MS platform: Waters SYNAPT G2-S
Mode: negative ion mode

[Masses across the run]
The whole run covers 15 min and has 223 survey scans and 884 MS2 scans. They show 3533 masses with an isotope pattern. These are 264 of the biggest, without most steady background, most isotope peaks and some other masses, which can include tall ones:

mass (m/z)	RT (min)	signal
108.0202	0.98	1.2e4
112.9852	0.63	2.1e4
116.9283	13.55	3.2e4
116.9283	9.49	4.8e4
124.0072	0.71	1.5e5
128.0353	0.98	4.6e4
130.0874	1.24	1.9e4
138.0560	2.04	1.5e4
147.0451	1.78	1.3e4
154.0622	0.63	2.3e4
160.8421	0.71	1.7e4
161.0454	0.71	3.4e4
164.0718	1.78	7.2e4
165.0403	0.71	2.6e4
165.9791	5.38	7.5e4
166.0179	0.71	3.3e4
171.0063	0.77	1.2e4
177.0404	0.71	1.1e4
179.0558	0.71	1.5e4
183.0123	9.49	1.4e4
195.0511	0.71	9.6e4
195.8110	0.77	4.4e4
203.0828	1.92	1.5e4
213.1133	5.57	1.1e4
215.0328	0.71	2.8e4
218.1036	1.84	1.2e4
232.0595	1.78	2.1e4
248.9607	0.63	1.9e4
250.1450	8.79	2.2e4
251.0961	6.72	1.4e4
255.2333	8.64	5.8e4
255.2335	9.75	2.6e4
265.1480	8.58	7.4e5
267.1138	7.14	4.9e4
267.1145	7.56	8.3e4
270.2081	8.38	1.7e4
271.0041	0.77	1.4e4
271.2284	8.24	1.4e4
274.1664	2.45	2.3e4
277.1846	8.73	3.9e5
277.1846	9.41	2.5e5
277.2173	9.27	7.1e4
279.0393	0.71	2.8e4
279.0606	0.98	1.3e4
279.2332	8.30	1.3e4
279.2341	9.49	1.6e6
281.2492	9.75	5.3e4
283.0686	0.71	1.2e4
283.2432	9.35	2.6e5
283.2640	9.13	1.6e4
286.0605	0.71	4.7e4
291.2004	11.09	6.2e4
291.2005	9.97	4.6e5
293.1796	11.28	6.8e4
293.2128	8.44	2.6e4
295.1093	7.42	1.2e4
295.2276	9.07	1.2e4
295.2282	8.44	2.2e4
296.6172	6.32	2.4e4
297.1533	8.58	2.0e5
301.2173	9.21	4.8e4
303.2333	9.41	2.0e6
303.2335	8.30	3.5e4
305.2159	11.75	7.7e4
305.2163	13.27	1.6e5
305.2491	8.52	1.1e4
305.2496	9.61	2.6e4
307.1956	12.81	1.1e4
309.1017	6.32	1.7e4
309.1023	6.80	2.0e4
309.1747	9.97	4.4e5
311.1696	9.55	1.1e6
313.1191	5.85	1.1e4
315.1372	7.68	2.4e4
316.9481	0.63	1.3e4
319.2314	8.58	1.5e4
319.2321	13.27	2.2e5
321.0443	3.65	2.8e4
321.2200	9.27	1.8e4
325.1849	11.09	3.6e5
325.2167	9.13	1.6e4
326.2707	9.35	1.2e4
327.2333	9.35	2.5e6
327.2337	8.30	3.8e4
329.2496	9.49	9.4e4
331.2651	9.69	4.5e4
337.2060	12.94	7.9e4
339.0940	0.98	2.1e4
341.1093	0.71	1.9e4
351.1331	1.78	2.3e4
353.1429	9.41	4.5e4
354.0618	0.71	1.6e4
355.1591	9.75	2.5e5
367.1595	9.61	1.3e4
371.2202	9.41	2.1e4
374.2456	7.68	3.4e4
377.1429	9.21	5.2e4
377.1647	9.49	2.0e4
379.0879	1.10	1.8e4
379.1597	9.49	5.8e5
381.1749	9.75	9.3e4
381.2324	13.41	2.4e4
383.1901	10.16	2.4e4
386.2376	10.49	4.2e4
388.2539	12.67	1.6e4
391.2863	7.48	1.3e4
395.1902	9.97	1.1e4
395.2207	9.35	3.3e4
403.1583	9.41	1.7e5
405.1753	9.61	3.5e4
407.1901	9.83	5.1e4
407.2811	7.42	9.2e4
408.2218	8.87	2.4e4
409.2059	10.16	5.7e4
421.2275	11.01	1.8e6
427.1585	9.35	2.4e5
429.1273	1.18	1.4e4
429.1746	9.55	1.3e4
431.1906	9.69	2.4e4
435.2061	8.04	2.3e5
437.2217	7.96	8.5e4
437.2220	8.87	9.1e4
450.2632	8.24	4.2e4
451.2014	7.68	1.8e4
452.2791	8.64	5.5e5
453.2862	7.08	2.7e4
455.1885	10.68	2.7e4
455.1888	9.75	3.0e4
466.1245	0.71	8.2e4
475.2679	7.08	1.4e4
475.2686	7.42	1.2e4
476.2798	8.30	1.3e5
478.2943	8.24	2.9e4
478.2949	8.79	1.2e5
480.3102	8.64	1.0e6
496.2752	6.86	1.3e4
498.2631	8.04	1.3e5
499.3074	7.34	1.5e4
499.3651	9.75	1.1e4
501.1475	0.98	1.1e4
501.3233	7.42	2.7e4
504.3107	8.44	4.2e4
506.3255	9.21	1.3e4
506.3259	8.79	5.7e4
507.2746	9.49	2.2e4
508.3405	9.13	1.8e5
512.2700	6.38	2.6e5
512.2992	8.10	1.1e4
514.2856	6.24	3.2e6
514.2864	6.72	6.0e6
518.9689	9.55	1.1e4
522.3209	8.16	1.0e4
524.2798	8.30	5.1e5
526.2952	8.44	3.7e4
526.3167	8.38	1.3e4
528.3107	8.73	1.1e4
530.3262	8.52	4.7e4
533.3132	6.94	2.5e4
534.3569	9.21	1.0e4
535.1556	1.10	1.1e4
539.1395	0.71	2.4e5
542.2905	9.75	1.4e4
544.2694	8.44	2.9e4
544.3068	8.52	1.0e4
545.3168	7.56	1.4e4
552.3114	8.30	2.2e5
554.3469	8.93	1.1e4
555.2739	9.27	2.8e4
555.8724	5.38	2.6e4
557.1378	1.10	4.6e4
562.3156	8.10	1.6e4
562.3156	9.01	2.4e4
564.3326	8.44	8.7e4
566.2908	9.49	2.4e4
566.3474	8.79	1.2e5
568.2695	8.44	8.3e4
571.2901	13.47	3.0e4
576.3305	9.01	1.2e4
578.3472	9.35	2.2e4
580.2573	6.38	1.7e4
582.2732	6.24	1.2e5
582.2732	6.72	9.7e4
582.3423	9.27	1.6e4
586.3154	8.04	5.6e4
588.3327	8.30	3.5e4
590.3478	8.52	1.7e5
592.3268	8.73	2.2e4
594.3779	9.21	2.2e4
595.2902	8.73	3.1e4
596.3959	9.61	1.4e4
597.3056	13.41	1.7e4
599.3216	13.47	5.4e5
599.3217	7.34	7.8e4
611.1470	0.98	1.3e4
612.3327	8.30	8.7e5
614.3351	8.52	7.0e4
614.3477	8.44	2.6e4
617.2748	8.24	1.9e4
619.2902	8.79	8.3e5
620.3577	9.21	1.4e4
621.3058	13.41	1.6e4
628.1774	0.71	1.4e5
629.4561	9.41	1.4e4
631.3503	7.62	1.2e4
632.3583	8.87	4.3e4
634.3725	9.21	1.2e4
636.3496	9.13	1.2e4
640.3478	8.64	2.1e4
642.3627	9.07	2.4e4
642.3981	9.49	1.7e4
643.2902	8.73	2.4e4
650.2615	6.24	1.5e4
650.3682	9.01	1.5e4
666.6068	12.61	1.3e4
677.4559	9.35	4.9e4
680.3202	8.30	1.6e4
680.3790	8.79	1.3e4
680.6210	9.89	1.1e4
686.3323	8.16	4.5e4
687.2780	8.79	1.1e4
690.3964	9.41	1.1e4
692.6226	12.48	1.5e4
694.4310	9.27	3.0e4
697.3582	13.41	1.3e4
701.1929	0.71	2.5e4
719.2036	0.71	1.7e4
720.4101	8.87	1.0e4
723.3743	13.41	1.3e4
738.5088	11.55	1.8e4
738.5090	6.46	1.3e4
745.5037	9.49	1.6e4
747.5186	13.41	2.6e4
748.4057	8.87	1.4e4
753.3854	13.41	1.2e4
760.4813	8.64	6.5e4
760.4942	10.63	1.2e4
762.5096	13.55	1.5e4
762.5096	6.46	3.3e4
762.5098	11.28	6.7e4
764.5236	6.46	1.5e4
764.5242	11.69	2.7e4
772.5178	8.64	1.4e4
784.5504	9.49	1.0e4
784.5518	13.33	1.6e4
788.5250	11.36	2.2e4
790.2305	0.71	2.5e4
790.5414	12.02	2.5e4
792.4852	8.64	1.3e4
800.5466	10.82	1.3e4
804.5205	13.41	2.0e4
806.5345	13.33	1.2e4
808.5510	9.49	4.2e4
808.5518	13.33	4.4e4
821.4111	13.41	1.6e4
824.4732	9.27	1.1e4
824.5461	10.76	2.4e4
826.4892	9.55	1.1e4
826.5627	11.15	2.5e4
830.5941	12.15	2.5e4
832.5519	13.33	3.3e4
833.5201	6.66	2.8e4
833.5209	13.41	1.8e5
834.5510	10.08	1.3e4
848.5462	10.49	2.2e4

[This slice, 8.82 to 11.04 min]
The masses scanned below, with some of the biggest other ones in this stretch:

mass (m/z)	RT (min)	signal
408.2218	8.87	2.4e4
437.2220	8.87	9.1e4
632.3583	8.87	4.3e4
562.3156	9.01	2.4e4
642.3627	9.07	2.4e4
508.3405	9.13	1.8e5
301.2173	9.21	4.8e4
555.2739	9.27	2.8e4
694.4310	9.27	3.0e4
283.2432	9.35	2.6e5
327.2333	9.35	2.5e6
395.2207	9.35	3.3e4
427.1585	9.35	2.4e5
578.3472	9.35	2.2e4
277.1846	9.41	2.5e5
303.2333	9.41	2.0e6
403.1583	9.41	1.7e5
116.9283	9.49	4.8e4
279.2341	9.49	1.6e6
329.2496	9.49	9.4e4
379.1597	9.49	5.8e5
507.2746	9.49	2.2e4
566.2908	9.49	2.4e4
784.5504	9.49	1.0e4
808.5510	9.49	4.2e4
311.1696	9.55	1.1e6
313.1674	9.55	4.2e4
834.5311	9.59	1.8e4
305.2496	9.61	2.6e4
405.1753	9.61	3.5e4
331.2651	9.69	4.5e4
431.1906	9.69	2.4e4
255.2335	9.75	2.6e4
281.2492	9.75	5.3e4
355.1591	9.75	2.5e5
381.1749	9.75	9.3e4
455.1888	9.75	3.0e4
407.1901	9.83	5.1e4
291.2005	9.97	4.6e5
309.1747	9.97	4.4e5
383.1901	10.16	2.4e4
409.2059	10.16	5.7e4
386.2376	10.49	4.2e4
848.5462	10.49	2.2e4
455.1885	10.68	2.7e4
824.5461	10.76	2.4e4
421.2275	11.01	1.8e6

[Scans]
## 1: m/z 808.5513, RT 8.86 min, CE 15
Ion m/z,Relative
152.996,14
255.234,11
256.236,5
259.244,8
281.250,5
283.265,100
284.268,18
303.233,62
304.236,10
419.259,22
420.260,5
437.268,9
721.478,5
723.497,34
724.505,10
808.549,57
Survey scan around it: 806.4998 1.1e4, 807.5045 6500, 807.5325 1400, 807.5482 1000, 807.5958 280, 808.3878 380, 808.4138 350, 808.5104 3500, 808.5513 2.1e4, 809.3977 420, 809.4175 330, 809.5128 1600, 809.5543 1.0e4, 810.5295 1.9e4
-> Ion C45H79NO9P-, likely [M-H]- of C45H80NO9P; structure open. Estimated probability 0.75.
Structure candidates for C45H80NO9P [M-H]-, most likely first:
CCCCCCC=CCC=CCC=CCC=CCCC(=O)OC(COC(=O)CCCCCCCCCCCCCCCCC)COP(=O)(O)OCC(N)C(C)=O (0.18)
CCCCCC=CCC=CCC=CCC=CCCCC(=O)OC(COC(=O)CCCCCCCCCCCCCCCCC)COP(=O)(O)OCCNC(C)=O (in silico) (0.06)
something else (0.76)
Annotated peaks:
152.996 C3H6O5P-
255.234 C16H31O2-
259.244 C19H31-
281.250 C18H33O2-
283.265 C18H35O2-
303.233 C20H31O2-
419.259 C28H35O3-
437.268 C21H42O7P-
723.497 C41H72O8P- loss of C4H7NO
808.549 C45H79NO9P- precursor

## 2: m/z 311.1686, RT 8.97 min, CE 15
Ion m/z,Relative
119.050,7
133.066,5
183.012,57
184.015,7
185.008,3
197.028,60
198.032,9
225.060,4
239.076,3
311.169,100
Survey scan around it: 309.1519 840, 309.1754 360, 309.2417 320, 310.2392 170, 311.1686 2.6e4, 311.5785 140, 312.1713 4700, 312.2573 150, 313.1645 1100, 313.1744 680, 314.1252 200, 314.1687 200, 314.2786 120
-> Ion C17H27O3S-, likely [M-H]- of C17H28O3S; structure open. Estimated probability 0.87. Class: Benzene and substituted derivatives. A better scan would help confirm this.
Structure candidates for C17H28O3S [M-H]-, most likely first:
4-undecan-3-ylbenzenesulfonic acid, CCCCCCCCC(CC)c1ccc(S(=O)(=O)O)cc1 (0.10)
4-undecan-6-ylbenzenesulfonic acid, CCCCCC(CCCCC)c1ccc(S(=O)(=O)O)cc1 (0.09)
C11-LAS, CCCCCCC(CCCC)c1ccc(S(=O)(=O)O)cc1 (0.06)
4-undecan-2-ylbenzenesulfonic acid, CCCCCCCCCC(C)c1ccc(S(=O)(=O)O)cc1 (0.05)
something else (0.70)
Annotated peaks:
119.050 C8H7O-
133.066 C9H9O-
183.012 C8H7O3S-
197.028 C9H9O3S-
239.076 C12H15O3S- loss of C5H12
311.169 C17H27O3S- precursor

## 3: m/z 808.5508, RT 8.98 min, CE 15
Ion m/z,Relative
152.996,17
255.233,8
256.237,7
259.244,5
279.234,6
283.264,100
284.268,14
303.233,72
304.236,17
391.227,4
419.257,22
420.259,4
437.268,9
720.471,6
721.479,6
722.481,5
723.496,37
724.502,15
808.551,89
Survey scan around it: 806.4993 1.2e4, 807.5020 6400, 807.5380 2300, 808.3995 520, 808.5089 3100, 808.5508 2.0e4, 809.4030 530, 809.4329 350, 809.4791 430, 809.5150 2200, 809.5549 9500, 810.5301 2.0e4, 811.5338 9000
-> Ion C45H79NO9P-, likely [M-H]- of C45H80NO9P; structure open. Estimated probability 0.75.
Structure candidates for C45H80NO9P [M-H]-, most likely first:
CCCCCCC=CCC=CCC=CCC=CCCC(=O)OC(COC(=O)CCCCCCCCCCCCCCCCC)COP(=O)(O)OCC(N)C(C)=O (0.18)
CCCCCC=CCC=CCC=CCC=CCCCC(=O)OC(COC(=O)CCCCCCCCCCCCCCCCC)COP(=O)(O)OCCNC(C)=O (in silico) (0.06)
something else (0.76)
Annotated peaks:
152.996 C3H6O5P-
255.233 C16H31O2-
259.244 C19H31-
283.264 C18H35O2-
303.233 C20H31O2-
391.227 C19H36O6P-
419.257 C21H40O6P-
437.268 C21H42O7P-
723.496 C41H72O8P- loss of C4H7NO
808.551 C45H79NO9P- precursor

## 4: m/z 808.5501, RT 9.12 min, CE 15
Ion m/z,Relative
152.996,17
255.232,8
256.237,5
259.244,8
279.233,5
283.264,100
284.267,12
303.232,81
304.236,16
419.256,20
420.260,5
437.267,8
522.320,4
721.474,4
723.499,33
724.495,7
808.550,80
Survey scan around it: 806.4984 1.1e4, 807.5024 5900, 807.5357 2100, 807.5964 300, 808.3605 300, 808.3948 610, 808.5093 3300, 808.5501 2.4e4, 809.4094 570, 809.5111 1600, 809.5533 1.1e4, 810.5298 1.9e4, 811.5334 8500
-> Ion C45H79NO9P-, likely [M-H]- of C45H80NO9P; structure open. Estimated probability 0.75.
Structure candidates for C45H80NO9P [M-H]-, most likely first:
CCCCCCC=CCC=CCC=CCC=CCCC(=O)OC(COC(=O)CCCCCCCCCCCCCCCCC)COP(=O)(O)OCC(N)C(C)=O (0.18)
CCCCCC=CCC=CCC=CCC=CCCCC(=O)OC(COC(=O)CCCCCCCCCCCCCCCCC)COP(=O)(O)OCCNC(C)=O (in silico) (0.06)
something else (0.76)
Annotated peaks:
152.996 C3H6O5P-
259.244 C19H31-
279.233 C18H31O2-
283.264 C18H35O2-
419.256 C21H40O6P-
437.267 C21H42O7P-
522.320 C25H49NO8P-
723.499 C41H72O8P- loss of C4H7NO
808.550 C45H79NO9P- precursor

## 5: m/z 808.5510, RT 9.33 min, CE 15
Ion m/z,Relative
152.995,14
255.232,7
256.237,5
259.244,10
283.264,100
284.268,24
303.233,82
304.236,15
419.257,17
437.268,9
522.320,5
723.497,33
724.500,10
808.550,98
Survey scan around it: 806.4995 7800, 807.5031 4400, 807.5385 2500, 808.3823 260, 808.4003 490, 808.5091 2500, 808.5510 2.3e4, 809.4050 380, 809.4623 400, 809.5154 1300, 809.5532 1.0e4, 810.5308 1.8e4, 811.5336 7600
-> Ion C45H79NO9P-, likely [M-H]- of C45H80NO9P; structure open. Estimated probability 0.75.
Structure candidates for C45H80NO9P [M-H]-, most likely first:
CCCCCCC=CCC=CCC=CCC=CCCC(=O)OC(COC(=O)CCCCCCCCCCCCCCCCC)COP(=O)(O)OCC(N)C(C)=O (0.18)
CCCCCC=CCC=CCC=CCC=CCCCC(=O)OC(COC(=O)CCCCCCCCCCCCCCCCC)COP(=O)(O)OCCNC(C)=O (in silico) (0.06)
something else (0.76)
Annotated peaks:
152.995 C3H6O5P-
259.244 C19H31-
283.264 C18H35O2-
303.233 C20H31O2-
419.257 C21H40O6P-
437.268 C21H42O7P-
522.320 C25H49NO8P-
723.497 C41H72O8P- loss of C4H7NO
808.550 C45H79NO9P- precursor

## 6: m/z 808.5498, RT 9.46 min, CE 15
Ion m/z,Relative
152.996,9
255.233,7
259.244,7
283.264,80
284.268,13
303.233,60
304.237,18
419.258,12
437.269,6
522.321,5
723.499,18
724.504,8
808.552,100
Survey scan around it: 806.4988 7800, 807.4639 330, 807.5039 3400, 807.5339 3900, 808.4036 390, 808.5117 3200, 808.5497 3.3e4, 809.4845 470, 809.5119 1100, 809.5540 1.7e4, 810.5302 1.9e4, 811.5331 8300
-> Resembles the [M-H]- spectrum of PE 38:4 (m/z 766.5392); the precursor differs by +C2H2O. So [M-H]- of C45H80NO9P. The link is tentative.
Annotated peaks:
255.233 C16H31O2-
259.244 C19H31-
283.264 C18H35O2-
303.233 C20H31O2-
522.321 C25H49NO8P-
808.552 C45H79NO9P- precursor

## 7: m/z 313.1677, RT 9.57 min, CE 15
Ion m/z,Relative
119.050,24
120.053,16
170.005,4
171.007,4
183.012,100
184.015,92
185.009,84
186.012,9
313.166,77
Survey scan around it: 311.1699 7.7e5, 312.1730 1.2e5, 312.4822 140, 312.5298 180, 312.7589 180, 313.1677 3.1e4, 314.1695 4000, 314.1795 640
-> Best ion formula, uncertain: C17H27O3S-. The selected precursor is its M+2 isotope peak.

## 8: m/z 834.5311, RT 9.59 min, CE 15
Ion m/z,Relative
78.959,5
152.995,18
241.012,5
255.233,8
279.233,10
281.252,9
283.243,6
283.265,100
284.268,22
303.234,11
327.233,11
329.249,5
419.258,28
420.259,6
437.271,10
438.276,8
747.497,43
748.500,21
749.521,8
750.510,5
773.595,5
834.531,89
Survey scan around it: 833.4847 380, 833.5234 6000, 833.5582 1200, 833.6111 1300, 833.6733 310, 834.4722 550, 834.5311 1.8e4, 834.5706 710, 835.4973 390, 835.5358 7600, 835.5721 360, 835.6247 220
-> Level 3: PS 18:0_22:6 | C46H78NO10P | [M-H]-.
Annotated peaks:
78.959 O3P-
152.995 C3H6O5P-
241.012 C6H10O8P-
255.233 C16H31O2-
279.233 C18H31O2-
283.243 C21H31-
283.265 C18H35O2-
303.234 C20H31O2-
327.233 C22H31O2-
329.249 C22H33O2-
419.258 C21H40O6P-
437.271 C28H37O4-
747.497 C43H72O8P- loss of C3H5NO2
750.510 C42H73NO8P- loss of C4H4O2
834.531 C46H77NO10P- precursor

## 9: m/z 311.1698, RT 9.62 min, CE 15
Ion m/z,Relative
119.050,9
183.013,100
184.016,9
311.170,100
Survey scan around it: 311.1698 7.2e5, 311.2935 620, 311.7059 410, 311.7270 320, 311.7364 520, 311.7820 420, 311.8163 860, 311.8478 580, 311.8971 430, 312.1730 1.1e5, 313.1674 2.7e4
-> Ion C17H27O3S-, likely [M-H]- of C17H28O3S; structure open. Estimated probability 0.99. Class: Benzene and substituted derivatives.
Structure candidates for C17H28O3S [M-H]-, most likely first:
4-undecan-3-ylbenzenesulfonic acid, CCCCCCCCC(CC)c1ccc(S(=O)(=O)O)cc1 (0.13)
4-undecan-6-ylbenzenesulfonic acid, CCCCCC(CCCCC)c1ccc(S(=O)(=O)O)cc1 (0.11)
C11-LAS, CCCCCCC(CCCC)c1ccc(S(=O)(=O)O)cc1 (0.07)
4-undecan-2-ylbenzenesulfonic acid, CCCCCCCCCC(C)c1ccc(S(=O)(=O)O)cc1 (0.07)
something else (0.62)
Annotated peaks:
119.050 C8H7O-
183.013 C8H7O3S-
311.170 C17H27O3S- precursor

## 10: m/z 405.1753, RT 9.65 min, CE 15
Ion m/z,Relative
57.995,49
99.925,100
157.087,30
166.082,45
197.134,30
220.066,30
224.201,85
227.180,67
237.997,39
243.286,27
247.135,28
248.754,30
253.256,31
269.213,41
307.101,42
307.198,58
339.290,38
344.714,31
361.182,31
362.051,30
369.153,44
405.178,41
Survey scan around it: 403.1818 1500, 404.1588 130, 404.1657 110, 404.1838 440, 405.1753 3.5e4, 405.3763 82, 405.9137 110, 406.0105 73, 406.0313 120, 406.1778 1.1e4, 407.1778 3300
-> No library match. No formula scored well. Precursor loses 2 H2O to 369.153, H3PO4 to 307.198.

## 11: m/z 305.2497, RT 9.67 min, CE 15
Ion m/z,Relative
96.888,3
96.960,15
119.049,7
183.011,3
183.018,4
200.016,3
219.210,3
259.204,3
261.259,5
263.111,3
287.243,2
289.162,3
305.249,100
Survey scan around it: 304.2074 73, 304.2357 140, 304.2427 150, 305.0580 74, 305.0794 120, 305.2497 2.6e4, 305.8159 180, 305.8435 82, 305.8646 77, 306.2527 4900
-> Best ion formula, uncertain: C20H33O2-.

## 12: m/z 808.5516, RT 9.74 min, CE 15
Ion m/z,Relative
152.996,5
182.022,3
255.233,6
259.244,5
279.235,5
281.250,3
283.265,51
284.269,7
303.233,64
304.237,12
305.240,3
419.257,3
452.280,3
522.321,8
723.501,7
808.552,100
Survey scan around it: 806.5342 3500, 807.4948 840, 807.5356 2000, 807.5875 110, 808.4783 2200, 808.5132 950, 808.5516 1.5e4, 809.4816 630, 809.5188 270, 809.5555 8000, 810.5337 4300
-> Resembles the [M-H]- spectrum of PE 38:4 (m/z 766.5392); the precursor differs by +C2H2O. Formula C45H80NO9P, [M-H]-. The scaffold is a hypothesis.
Annotated peaks:
182.022 C4H9NO5P-
255.233 C16H31O2-
259.244 C19H31-
283.265 C18H35O2-
303.233 C20H31O2-
522.321 C25H49NO8P-
808.552 C45H79NO9P- precursor

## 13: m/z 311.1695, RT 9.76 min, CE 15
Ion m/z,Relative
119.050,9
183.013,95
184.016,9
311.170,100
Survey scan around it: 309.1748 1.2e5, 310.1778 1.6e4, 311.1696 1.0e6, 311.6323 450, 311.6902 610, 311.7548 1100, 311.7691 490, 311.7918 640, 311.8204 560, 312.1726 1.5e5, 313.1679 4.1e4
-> The ion is C17H27O3S-. Estimated probability 1.00. Class: Benzene and substituted derivatives.
Annotated peaks:
119.050 C8H7O-
183.013 C8H7O3S-
311.170 C17H27O3S- precursor

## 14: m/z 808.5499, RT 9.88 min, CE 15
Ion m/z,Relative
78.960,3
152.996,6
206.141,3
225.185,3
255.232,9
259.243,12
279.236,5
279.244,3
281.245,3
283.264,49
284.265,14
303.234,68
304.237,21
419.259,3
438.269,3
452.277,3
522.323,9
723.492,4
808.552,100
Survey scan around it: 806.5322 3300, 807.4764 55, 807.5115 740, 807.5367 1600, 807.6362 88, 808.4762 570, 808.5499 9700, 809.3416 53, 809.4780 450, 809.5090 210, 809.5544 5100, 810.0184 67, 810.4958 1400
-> Ion C45H79NO9P-, likely [M-H]- of C45H80NO9P; structure open. Estimated probability 0.72.
Structure candidates for C45H80NO9P [M-H]-, most likely first:
CCCCCCC=CCC=CCC=CCC=CCCC(=O)OC(COC(=O)CCCCCCCCCCCCCCCCC)COP(=O)(O)OCC(N)C(C)=O (0.18)
CCCCCC=CCC=CCC=CCC=CCCCC(=O)OC(COC(=O)CCCCCCCCCCCCCCCCC)COP(=O)(O)OCCNC(C)=O (in silico) (0.06)
something else (0.76)
Annotated peaks:
152.996 C3H6O5P-
206.141 C9H20NO4-
259.243 C19H31-
283.264 C18H35O2-
303.234 C20H31O2-
419.259 C28H35O3-
808.552 C45H79NO9P- precursor

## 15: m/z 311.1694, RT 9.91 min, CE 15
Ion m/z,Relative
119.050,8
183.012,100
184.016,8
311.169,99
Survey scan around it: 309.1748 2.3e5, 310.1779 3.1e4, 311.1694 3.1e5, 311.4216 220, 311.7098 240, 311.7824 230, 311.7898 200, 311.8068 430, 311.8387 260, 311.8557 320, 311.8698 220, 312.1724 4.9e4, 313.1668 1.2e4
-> Ion C17H27O3S-, likely [M-H]- of C17H28O3S; structure open. Estimated probability 0.99. Class: Benzene and substituted derivatives.
Structure candidates for C17H28O3S [M-H]-, most likely first:
4-undecan-3-ylbenzenesulfonic acid, CCCCCCCCC(CC)c1ccc(S(=O)(=O)O)cc1 (0.13)
4-undecan-6-ylbenzenesulfonic acid, CCCCCC(CCCCC)c1ccc(S(=O)(=O)O)cc1 (0.11)
C11-LAS, CCCCCCC(CCCC)c1ccc(S(=O)(=O)O)cc1 (0.07)
4-undecan-2-ylbenzenesulfonic acid, CCCCCCCCCC(C)c1ccc(S(=O)(=O)O)cc1 (0.07)
something else (0.62)
Annotated peaks:
119.050 C8H7O-
183.012 C8H7O3S-
311.169 C17H27O3S- precursor

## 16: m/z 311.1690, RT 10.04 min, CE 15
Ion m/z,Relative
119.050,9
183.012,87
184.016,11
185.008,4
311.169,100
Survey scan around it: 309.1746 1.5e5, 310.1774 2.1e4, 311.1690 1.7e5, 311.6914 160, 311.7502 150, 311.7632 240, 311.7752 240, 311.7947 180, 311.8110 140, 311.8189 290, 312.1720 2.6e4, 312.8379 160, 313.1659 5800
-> Ion C17H27O3S-, likely [M-H]- of C17H28O3S; structure open. Estimated probability 0.99. Class: Benzene and substituted derivatives.
Structure candidates for C17H28O3S [M-H]-, most likely first:
4-undecan-3-ylbenzenesulfonic acid, CCCCCCCCC(CC)c1ccc(S(=O)(=O)O)cc1 (0.13)
4-undecan-6-ylbenzenesulfonic acid, CCCCCC(CCCCC)c1ccc(S(=O)(=O)O)cc1 (0.11)
C11-LAS, CCCCCCC(CCCC)c1ccc(S(=O)(=O)O)cc1 (0.07)
4-undecan-2-ylbenzenesulfonic acid, CCCCCCCCCC(C)c1ccc(S(=O)(=O)O)cc1 (0.07)
something else (0.62)
Annotated peaks:
119.050 C8H7O-
183.012 C8H7O3S-
311.169 C17H27O3S- precursor

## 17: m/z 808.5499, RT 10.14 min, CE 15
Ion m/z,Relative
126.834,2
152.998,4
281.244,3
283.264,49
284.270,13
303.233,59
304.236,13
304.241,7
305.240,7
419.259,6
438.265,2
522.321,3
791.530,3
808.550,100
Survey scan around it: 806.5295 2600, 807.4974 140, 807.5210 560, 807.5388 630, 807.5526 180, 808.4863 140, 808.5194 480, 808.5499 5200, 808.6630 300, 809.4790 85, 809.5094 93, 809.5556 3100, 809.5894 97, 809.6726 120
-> Ion C45H79NO9P-, likely [M-H]- of C45H80NO9P; structure open. Estimated probability 0.88. Class: Glycerophospholipids.
Structure candidates for C45H80NO9P [M-H]-, most likely first:
CCCCCCC=CCC=CCC=CCC=CCCC(=O)OC(COC(=O)CCCCCCCCCCCCCCCCC)COP(=O)(O)OCC(N)C(C)=O (0.15)
CCC=CCC=CCC=CCC=CCCCCCCC(=O)OCC(COP(=O)(O)OCCNC(=O)CCCCC)OC(=O)CCCCCCCCCCCCC (0.05)
CCCCCC=CCC=CCC=CCC=CCCCC(=O)OC(COC(=O)CCCCCCCCCCCCCCCCC)COP(=O)(O)OCCNC(C)=O (in silico) (0.05)
CCCCCC=CCC=CCC=CCC=CCCCC(=O)OCC(COP(=O)(O)OCCNC(=O)CCCCCCCCCCCCCCCCC)OC(C)=O (0.03)
something else (0.72)
Annotated peaks:
283.264 C18H35O2-
303.233 C20H31O2-
419.259 C28H35O3-
438.265 C27H36NO4-
522.321 C25H49NO8P-
808.550 C45H79NO9P- precursor

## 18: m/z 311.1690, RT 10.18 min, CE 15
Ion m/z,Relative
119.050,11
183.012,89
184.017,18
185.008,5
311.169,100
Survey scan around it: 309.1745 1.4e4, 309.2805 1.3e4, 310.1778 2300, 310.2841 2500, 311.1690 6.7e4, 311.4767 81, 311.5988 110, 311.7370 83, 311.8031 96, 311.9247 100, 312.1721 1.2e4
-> Ion C17H27O3S-, likely [M-H]- of C17H28O3S; structure open. Estimated probability 0.99. Class: Benzene and substituted derivatives.
Structure candidates for C17H28O3S [M-H]-, most likely first:
4-undecan-3-ylbenzenesulfonic acid, CCCCCCCCC(CC)c1ccc(S(=O)(=O)O)cc1 (0.13)
4-undecan-6-ylbenzenesulfonic acid, CCCCCC(CCCCC)c1ccc(S(=O)(=O)O)cc1 (0.11)
C11-LAS, CCCCCCC(CCCC)c1ccc(S(=O)(=O)O)cc1 (0.07)
4-undecan-2-ylbenzenesulfonic acid, CCCCCCCCCC(C)c1ccc(S(=O)(=O)O)cc1 (0.07)
something else (0.62)
Annotated peaks:
119.050 C8H7O-
183.012 C8H7O3S-
311.169 C17H27O3S- precursor

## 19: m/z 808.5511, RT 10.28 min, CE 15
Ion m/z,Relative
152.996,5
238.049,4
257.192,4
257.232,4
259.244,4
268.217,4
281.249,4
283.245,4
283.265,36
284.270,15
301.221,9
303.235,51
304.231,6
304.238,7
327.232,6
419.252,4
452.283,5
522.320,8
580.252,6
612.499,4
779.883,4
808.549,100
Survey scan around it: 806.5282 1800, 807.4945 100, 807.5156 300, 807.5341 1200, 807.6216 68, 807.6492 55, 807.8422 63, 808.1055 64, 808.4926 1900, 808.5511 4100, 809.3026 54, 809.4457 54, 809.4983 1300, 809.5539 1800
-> Ion C45H79NO9P-, likely [M-H]- of C45H80NO9P; structure open. A better scan would help confirm this. Estimated probability 0.86.
Structure candidates for C45H80NO9P [M-H]-, most likely first:
CCCCCCC=CCC=CCC=CCC=CCCC(=O)OC(COC(=O)CCCCCCCCCCCCCCCCC)COP(=O)(O)OCC(N)C(C)=O (0.13)
CCC=CCC=CCC=CCC=CCCCCCCC(=O)OCC(COP(=O)(O)OCCNC(=O)CCCCC)OC(=O)CCCCCCCCCCCCC (0.04)
CCCCCC=CCC=CCC=CCC=CCCCC(=O)OC(COC(=O)CCCCCCCCCCCCCCCCC)COP(=O)(O)OCCNC(C)=O (in silico) (0.04)
CCCCCC=CCC=CCC=CCC=CCCCC(=O)OCC(COP(=O)(O)OCCNC(=O)CCCCCCCCCCCCCCCCC)OC(C)=O (0.03)
something else (0.76)
Annotated peaks:
152.996 C3H6O5P-
238.049 C7H13NO6P-
257.192 C18H25O-
259.244 C19H31-
281.249 C18H33O2-
283.265 C18H35O2-
327.232 C15H36O5P-
522.320 C25H49NO8P-
808.549 C45H79NO9P- precursor

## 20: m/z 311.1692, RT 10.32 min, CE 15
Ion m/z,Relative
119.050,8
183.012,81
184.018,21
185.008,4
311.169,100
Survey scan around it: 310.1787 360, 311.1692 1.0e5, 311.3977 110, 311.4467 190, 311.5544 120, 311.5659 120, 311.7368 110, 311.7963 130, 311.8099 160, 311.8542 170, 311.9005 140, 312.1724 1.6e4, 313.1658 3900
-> Ion C17H27O3S-, likely [M-H]- of C17H28O3S; structure open. Estimated probability 1.00. Class: Benzene and substituted derivatives.
Structure candidates for C17H28O3S [M-H]-, most likely first:
4-undecan-3-ylbenzenesulfonic acid, CCCCCCCCC(CC)c1ccc(S(=O)(=O)O)cc1 (0.05)
4-undecan-6-ylbenzenesulfonic acid, CCCCCC(CCCCC)c1ccc(S(=O)(=O)O)cc1 (0.05)
C11-LAS, CCCCCCC(CCCC)c1ccc(S(=O)(=O)O)cc1 (0.04)
4-undecan-4-ylbenzenesulfonic acid, CCCCCCCC(CCC)c1ccc(S(=O)(=O)O)cc1 (in silico) (0.03)
something else (0.83)
Annotated peaks:
119.050 C8H7O-
183.012 C8H7O3S-
311.169 C17H27O3S- precursor

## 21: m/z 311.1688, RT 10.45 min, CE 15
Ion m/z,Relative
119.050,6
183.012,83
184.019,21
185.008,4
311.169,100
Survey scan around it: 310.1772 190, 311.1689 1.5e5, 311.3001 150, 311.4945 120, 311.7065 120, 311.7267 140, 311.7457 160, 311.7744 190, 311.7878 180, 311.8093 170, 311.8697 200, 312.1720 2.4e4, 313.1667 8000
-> Ion C17H27O3S-, likely [M-H]- of C17H28O3S; structure open. Estimated probability 1.00. Class: Benzene and substituted derivatives.
Structure candidates for C17H28O3S [M-H]-, most likely first:
4-undecan-3-ylbenzenesulfonic acid, CCCCCCCCC(CC)c1ccc(S(=O)(=O)O)cc1 (0.05)
4-undecan-6-ylbenzenesulfonic acid, CCCCCC(CCCCC)c1ccc(S(=O)(=O)O)cc1 (0.05)
C11-LAS, CCCCCCC(CCCC)c1ccc(S(=O)(=O)O)cc1 (0.04)
4-undecan-4-ylbenzenesulfonic acid, CCCCCCCC(CCC)c1ccc(S(=O)(=O)O)cc1 (in silico) (0.03)
something else (0.83)
Annotated peaks:
119.050 C8H7O-
183.012 C8H7O3S-
311.169 C17H27O3S- precursor

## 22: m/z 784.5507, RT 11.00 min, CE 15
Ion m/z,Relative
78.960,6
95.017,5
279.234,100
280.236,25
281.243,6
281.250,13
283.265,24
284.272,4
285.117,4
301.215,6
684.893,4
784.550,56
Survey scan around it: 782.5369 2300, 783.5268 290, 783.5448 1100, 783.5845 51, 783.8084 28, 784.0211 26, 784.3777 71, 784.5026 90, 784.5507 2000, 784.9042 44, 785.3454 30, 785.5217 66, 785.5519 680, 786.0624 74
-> Best ion formula, uncertain: C43H79NO9P-. Estimated probability 0.71.
Annotated peaks:
78.960 O3P-
279.234 C18H31O2-
283.265 C18H35O2-
784.550 C43H79NO9P- precursor

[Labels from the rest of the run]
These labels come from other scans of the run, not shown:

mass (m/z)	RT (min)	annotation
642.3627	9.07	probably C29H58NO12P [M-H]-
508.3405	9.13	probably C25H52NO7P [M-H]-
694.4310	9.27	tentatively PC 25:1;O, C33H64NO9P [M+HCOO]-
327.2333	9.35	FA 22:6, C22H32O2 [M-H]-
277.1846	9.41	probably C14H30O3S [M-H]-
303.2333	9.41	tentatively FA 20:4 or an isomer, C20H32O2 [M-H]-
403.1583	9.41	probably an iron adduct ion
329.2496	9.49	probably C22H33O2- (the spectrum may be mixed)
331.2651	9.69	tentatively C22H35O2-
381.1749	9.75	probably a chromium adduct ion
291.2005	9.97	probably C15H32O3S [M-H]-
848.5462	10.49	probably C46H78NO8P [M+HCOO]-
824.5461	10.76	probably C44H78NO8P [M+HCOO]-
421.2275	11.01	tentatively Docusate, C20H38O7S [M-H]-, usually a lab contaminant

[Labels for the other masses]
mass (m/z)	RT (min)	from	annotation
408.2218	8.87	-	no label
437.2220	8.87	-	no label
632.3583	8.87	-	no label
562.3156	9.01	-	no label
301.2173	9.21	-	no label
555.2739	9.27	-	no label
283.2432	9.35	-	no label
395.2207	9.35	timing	probably [M-H+HCOONa]- of the molecule that gives 327.2333 (FA 22:6)
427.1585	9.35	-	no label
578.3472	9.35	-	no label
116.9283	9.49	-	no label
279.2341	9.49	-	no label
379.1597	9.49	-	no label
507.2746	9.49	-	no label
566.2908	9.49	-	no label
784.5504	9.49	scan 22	tentatively C43H79NO9P-
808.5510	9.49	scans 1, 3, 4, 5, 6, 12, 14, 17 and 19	probably C45H80NO9P [M-H]-
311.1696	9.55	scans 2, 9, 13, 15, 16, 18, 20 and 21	probably C17H28O3S [M-H]-
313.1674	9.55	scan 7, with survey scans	probably an isotope peak of 311.1696
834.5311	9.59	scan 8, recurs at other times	PS 18:0_22:6, C46H78NO10P [M-H]- (perhaps background, or a peak's tail)
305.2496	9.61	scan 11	tentatively C20H33O2-
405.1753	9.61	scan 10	no label
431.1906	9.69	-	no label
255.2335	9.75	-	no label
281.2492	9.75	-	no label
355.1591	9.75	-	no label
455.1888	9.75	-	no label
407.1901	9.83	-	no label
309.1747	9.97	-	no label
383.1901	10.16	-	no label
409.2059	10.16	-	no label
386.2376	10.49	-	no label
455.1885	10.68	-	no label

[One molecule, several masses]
- At 9.35 min, 2 masses probably come from one molecule, FA 22:6 (C22H32O2): 327.2333 [M-H]- and 395.2207 [M-H+HCOONa]-.